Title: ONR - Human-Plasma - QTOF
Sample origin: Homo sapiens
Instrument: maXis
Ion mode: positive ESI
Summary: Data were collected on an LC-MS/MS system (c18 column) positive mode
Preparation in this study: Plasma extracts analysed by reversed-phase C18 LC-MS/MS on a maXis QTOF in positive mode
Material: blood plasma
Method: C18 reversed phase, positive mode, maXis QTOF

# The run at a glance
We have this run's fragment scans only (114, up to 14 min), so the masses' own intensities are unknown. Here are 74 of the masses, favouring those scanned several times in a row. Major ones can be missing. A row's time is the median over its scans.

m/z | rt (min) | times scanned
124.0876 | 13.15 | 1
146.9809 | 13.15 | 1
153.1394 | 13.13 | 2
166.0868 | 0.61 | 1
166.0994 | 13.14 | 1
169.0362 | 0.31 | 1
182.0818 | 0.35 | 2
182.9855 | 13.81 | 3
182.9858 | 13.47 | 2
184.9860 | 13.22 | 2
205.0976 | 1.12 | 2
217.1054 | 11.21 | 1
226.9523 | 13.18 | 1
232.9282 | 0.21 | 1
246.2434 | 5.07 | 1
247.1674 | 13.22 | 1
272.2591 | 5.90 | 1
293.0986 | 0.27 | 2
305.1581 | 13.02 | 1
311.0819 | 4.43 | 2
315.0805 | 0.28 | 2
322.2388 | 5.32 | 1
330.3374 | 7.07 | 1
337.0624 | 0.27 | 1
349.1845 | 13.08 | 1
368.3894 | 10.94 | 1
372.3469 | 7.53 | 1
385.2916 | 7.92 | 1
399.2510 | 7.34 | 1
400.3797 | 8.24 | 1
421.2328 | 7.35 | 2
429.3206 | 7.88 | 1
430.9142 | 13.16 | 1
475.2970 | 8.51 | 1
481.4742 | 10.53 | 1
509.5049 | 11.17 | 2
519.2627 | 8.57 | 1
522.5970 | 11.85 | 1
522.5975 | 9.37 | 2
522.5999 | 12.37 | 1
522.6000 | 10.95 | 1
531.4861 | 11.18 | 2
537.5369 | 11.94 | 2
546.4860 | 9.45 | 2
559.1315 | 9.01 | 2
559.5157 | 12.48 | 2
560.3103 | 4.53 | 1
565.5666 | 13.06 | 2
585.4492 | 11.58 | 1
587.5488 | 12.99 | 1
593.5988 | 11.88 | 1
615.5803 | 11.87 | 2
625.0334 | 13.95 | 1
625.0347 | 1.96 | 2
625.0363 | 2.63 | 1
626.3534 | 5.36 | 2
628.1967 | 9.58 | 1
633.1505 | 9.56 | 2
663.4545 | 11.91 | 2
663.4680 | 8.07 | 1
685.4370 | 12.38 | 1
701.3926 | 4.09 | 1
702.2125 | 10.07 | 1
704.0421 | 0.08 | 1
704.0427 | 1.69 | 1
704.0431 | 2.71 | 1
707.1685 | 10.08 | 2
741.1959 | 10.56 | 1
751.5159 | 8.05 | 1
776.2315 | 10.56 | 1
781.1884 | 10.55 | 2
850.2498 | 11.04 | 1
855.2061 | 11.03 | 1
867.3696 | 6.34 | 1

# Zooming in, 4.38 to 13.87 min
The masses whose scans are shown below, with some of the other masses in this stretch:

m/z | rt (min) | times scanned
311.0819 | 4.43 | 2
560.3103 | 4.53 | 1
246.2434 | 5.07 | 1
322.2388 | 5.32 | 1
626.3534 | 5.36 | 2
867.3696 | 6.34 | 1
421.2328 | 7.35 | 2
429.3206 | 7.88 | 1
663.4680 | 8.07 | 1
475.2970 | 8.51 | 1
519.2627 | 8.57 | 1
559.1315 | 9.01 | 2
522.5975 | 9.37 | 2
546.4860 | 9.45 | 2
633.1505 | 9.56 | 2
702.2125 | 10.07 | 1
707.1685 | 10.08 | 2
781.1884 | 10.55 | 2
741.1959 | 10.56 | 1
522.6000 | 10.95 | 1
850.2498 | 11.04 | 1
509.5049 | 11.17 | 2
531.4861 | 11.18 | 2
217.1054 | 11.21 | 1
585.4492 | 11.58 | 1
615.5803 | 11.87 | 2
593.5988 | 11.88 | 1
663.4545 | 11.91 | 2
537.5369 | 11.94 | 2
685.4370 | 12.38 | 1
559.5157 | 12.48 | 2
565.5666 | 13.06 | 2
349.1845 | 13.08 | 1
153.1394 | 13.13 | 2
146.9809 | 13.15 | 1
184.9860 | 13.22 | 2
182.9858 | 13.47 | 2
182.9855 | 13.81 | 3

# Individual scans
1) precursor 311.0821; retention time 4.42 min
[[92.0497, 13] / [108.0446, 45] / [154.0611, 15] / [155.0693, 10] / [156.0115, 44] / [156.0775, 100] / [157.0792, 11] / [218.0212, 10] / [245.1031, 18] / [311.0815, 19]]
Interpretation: Likely Sulfadimethoxine, COc1cc(NS(=O)(=O)c2ccc(N)cc2)nc(OC)n1 (C12H14N4O4S, [M+H]+). Estimated probability 0.79. Class: Benzene and substituted derivatives.
Peak formulas, by exact mass:
- 311.0815: C12H15N4O4S+ precursor
- 245.1031: C12H13N4O2+ (H2O2S lost)
- 156.0775: C6H10N3O2+ from *Nc1cc(OC)nc(OC)n1
- 156.0115: C6H6NO2S+ from *S(=O)(=O)c1ccc(N)cc1
- 155.0693: C6H9N3O2+•
- 154.0611: C6H8N3O2+ from *Nc1cc(OC)nc(OC)n1
- 108.0446: C6H6NO+
- 92.0497: C6H6N+ from *c1ccc(N)cc1
Candidates for C12H14N4O4S [M+H]+, with the chance of each:
- Sulfadimethoxine, COc1cc(NS(=O)(=O)c2ccc(N)cc2)nc(OC)n1: 0.79
- sulphamoprine, COc1cc(OC)nc(NS(=O)(=O)c2ccc(N)cc2)n1: 0.09
- Sulfadoxine, COc1ncnc(NS(=O)(=O)c2ccc(N)cc2)c1OC: 0.05
- something else: 0.07

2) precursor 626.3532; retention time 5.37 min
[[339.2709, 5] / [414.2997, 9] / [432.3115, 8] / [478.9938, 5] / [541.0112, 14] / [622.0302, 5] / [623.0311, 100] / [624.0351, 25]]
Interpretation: The ion is C32H52NO11+. Much of the strong signal is not assigned to this ion.

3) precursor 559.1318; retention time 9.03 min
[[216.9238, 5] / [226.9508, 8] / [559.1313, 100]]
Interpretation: Likely siloxane background ion. This scan alone may not settle the call. Estimated probability 0.93.

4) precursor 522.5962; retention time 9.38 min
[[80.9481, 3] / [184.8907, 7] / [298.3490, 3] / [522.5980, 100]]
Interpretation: Best ion formula, uncertain: C36H76N+.

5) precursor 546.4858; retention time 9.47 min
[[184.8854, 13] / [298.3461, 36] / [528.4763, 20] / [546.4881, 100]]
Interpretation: Best ion formula, uncertain: C35H64NO3+. Estimated probability 0.58.
Peak formulas, by exact mass:
- 546.4881: C35H64NO3+ precursor
- 528.4763: C35H62NO2+ (H2O lost)
- 298.3461: C20H44N+

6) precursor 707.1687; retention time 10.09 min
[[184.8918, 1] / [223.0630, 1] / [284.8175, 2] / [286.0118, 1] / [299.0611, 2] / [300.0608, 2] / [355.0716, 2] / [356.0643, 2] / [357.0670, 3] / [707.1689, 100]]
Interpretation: Likely siloxane background ion. Estimated probability 0.95.

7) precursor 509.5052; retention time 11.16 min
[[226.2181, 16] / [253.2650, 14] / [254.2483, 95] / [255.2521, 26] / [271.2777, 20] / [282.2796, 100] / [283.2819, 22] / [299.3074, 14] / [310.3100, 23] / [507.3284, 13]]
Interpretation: [M+H]+ of C32H64N2O2; a weak lead is N-[2-(tetradecanoylamino)ethyl]hexadecanamide, CCCCCCCCCCCCCCCC(=O)NCCNC(=O)CCCCCCCCCCCCC or something close to it. Estimated probability 0.50. Class: Fatty Acyls.
Peak formulas, by exact mass:
- 310.3100: C20H40NO+ (C12H25NO lost)
- 299.3074: C18H39N2O+
- 282.2796: C18H36NO+
- 254.2483: C16H32NO+
- 253.2650: C16H33N2+
- 226.2181: C14H28NO+

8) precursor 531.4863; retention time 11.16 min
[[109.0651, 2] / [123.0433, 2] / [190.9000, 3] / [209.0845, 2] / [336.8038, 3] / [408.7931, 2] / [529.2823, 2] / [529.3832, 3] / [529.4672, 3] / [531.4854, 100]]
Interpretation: Comes out with scan 7, and together they fit one molecule, C32H64N2O2, as [M+H]+ there and [M+Na]+ here. The ion is then C32H64N2NaO2+.

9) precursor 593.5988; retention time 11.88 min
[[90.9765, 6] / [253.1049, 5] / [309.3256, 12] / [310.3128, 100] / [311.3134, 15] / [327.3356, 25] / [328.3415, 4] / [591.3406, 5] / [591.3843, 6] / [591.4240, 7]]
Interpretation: [M+H]+ of C38H76N2O2; a weak lead is CCCCCCCCCCCCCCCCCC(=O)NCCNC(=O)CCCCCCCCCCCCCCCCC or something close to it. This scan alone may not settle the call. Estimated probability 0.60.
Peak formulas, by exact mass:
- 310.3128: C20H40NO+
- 309.3256: C20H41N2+

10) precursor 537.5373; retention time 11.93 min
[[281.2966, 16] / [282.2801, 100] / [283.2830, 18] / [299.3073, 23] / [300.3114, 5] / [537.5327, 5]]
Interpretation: [M+H]+ of C34H68N2O2; a weak lead is N-[2-(hexadecanoylamino)ethyl]hexadecanamide, CCCCCCCCCCCCCCCC(=O)NCCNC(=O)CCCCCCCCCCCCCCC or something close to it. Estimated probability 0.68. Class: Fatty Acyls.
Peak formulas, by exact mass:
- 537.5327: C34H69N2O2+ precursor
- 299.3073: C18H39N2O+
- 282.2801: C18H36NO+
- 281.2966: C18H37N2+

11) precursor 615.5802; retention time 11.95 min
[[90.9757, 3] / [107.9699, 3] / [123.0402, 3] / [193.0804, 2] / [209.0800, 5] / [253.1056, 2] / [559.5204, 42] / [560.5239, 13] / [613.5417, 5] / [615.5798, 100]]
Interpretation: Appears at about the same time as scan 9, and together they fit one molecule, C38H76N2O2, as [M+H]+ there and [M+Na]+ here. [M+Na]+ of C38H76N2O2; a weak lead is CCCCCCCCCCCCCCCCCC(=O)NCCNC(=O)CCCCCCCCCCCCCCCCC or something close to it. Estimated probability 0.69. Class: Fatty Acyls. This ion alone may not settle the call.
Peak formulas, by exact mass:
- 615.5798: C38H76N2NaO2+ precursor
- 559.5204: C34H68N2NaO2+ (C4H8 lost)

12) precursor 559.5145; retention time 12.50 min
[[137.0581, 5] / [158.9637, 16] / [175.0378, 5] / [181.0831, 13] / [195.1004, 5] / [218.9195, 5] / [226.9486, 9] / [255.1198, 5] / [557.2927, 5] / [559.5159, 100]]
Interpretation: Likely inorganic or metal-containing ion. This scan alone may not settle the call. Estimated probability 0.76.

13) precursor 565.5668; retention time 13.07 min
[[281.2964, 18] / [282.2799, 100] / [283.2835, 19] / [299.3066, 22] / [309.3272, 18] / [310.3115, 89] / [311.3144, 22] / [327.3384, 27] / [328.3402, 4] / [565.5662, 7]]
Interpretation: [M+H]+ of C36H72N2O2; probably N-[2-(hexadecanoylamino)ethyl]octadecanamide, CCCCCCCCCCCCCCCCCC(=O)NCCNC(=O)CCCCCCCCCCCCCCC or a near isomer. Estimated probability 0.73. Class: Fatty Acyls.
Peak formulas, by exact mass:
- 565.5662: C36H73N2O2+ precursor
- 327.3384: C20H43N2O+
- 310.3115: C20H40NO+
- 309.3272: C20H41N2+
- 299.3066: C18H39N2O+
- 282.2799: C18H36NO+
- 281.2964: C18H37N2+

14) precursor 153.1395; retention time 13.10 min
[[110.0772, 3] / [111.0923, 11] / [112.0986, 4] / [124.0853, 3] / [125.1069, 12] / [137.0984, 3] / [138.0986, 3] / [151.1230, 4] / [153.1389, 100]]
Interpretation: Best ion formula, uncertain: C9H17N2+. Estimated probability 0.72.
Peak formulas, by exact mass:
- 153.1389: C9H17N2+ precursor
- 125.1069: C7H13N2+ (C2H4 lost)
- 111.0923: C6H11N2+ (C3H6 lost)

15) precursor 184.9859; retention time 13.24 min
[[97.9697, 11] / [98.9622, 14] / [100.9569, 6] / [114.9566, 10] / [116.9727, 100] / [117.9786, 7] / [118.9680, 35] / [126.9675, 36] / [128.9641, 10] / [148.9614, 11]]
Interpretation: Likely inorganic or metal-containing ion. Estimated probability 0.80.

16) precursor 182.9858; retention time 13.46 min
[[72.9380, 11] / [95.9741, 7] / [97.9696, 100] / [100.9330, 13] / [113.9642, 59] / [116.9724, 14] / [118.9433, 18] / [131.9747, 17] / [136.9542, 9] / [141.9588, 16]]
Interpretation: Likely inorganic or metal-containing ion. Estimated probability 0.80.

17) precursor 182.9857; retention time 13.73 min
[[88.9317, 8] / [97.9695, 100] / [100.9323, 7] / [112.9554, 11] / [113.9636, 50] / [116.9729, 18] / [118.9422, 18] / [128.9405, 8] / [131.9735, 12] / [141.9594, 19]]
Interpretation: Likely inorganic or metal-containing ion. Estimated probability 0.80.

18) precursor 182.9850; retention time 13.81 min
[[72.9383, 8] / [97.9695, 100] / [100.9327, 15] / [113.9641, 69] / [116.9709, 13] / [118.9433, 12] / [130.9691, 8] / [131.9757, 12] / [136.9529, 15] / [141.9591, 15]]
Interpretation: Likely inorganic or metal-containing ion. Estimated probability 0.80.

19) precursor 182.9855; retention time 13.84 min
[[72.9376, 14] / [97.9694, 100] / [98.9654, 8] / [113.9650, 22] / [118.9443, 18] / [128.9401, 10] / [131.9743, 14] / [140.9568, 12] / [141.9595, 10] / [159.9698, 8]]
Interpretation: Likely inorganic or metal-containing ion. Estimated probability 0.80.

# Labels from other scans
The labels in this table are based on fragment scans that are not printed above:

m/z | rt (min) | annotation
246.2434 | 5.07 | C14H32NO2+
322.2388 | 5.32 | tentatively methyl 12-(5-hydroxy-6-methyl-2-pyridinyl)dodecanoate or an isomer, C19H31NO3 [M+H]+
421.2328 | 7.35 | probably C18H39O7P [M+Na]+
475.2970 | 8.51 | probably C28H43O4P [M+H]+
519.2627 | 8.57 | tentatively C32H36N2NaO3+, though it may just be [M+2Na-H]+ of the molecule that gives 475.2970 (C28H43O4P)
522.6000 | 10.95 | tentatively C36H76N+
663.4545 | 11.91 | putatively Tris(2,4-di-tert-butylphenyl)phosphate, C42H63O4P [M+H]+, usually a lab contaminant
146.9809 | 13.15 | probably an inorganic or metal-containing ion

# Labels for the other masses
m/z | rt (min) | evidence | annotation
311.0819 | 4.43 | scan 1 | likely Sulfadimethoxine, C12H14N4O4S [M+H]+, often an added standard
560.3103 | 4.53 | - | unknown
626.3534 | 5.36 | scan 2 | probably C32H52NO11+ (the spectrum may be mixed)
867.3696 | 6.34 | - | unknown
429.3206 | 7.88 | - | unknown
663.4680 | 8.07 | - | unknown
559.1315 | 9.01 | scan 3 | probably a siloxane background ion
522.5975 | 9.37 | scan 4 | tentatively C36H76N+
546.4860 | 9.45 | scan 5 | tentatively C35H64NO3+
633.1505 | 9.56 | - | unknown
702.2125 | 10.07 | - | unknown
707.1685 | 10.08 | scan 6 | probably a siloxane background ion
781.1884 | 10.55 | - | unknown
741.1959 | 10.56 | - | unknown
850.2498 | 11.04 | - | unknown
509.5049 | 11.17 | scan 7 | tentatively N-[2-(tetradecanoylamino)ethyl]hexadecanamide or an isomer, C32H64N2O2 [M+H]+, usually a lab contaminant
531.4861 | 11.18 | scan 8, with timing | probably [M+Na]+ of the molecule that gives 509.5049 (C32H64N2O2), usually a lab contaminant
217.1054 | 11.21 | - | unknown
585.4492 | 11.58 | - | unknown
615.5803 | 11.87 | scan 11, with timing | probably [M+Na]+ of the molecule that gives 593.5988 (C38H76N2O2), usually a lab contaminant
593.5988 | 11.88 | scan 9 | tentatively CCCCCCCCCCCCCCCCCC(=O)NCCNC(=O)CCCCCCCCCCCCCCCCC or an isomer, C38H76N2O2 [M+H]+, usually a lab contaminant
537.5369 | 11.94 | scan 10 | tentatively N-[2-(hexadecanoylamino)ethyl]hexadecanamide or an isomer, C34H68N2O2 [M+H]+, usually a lab contaminant
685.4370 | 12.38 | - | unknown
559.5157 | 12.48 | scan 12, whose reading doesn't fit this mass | unknown
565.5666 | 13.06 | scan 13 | likely N-[2-(hexadecanoylamino)ethyl]octadecanamide or an isomer, C36H72N2O2 [M+H]+, usually a lab contaminant
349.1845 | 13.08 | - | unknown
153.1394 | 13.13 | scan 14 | tentatively C9H17N2+
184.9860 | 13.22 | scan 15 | probably an inorganic or metal-containing ion
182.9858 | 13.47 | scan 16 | probably an inorganic or metal-containing ion
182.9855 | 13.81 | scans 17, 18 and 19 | probably an inorganic or metal-containing ion

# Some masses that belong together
- At 11.17 min, 2 masses probably come from one molecule, tentatively N-[2-(tetradecanoylamino)ethyl]hexadecanamide or an isomer (C32H64N2O2), usually a lab contaminant: 509.5049 [M+H]+ and 531.4861 [M+Na]+.
- At 11.88 min, 2 masses probably come from one molecule, tentatively CCCCCCCCCCCCCCCCCC(=O)NCCNC(=O)CCCCCCCCCCCCCCCCC or an isomer (C38H76N2O2), usually a lab contaminant: 593.5988 [M+H]+ and 615.5803 [M+Na]+.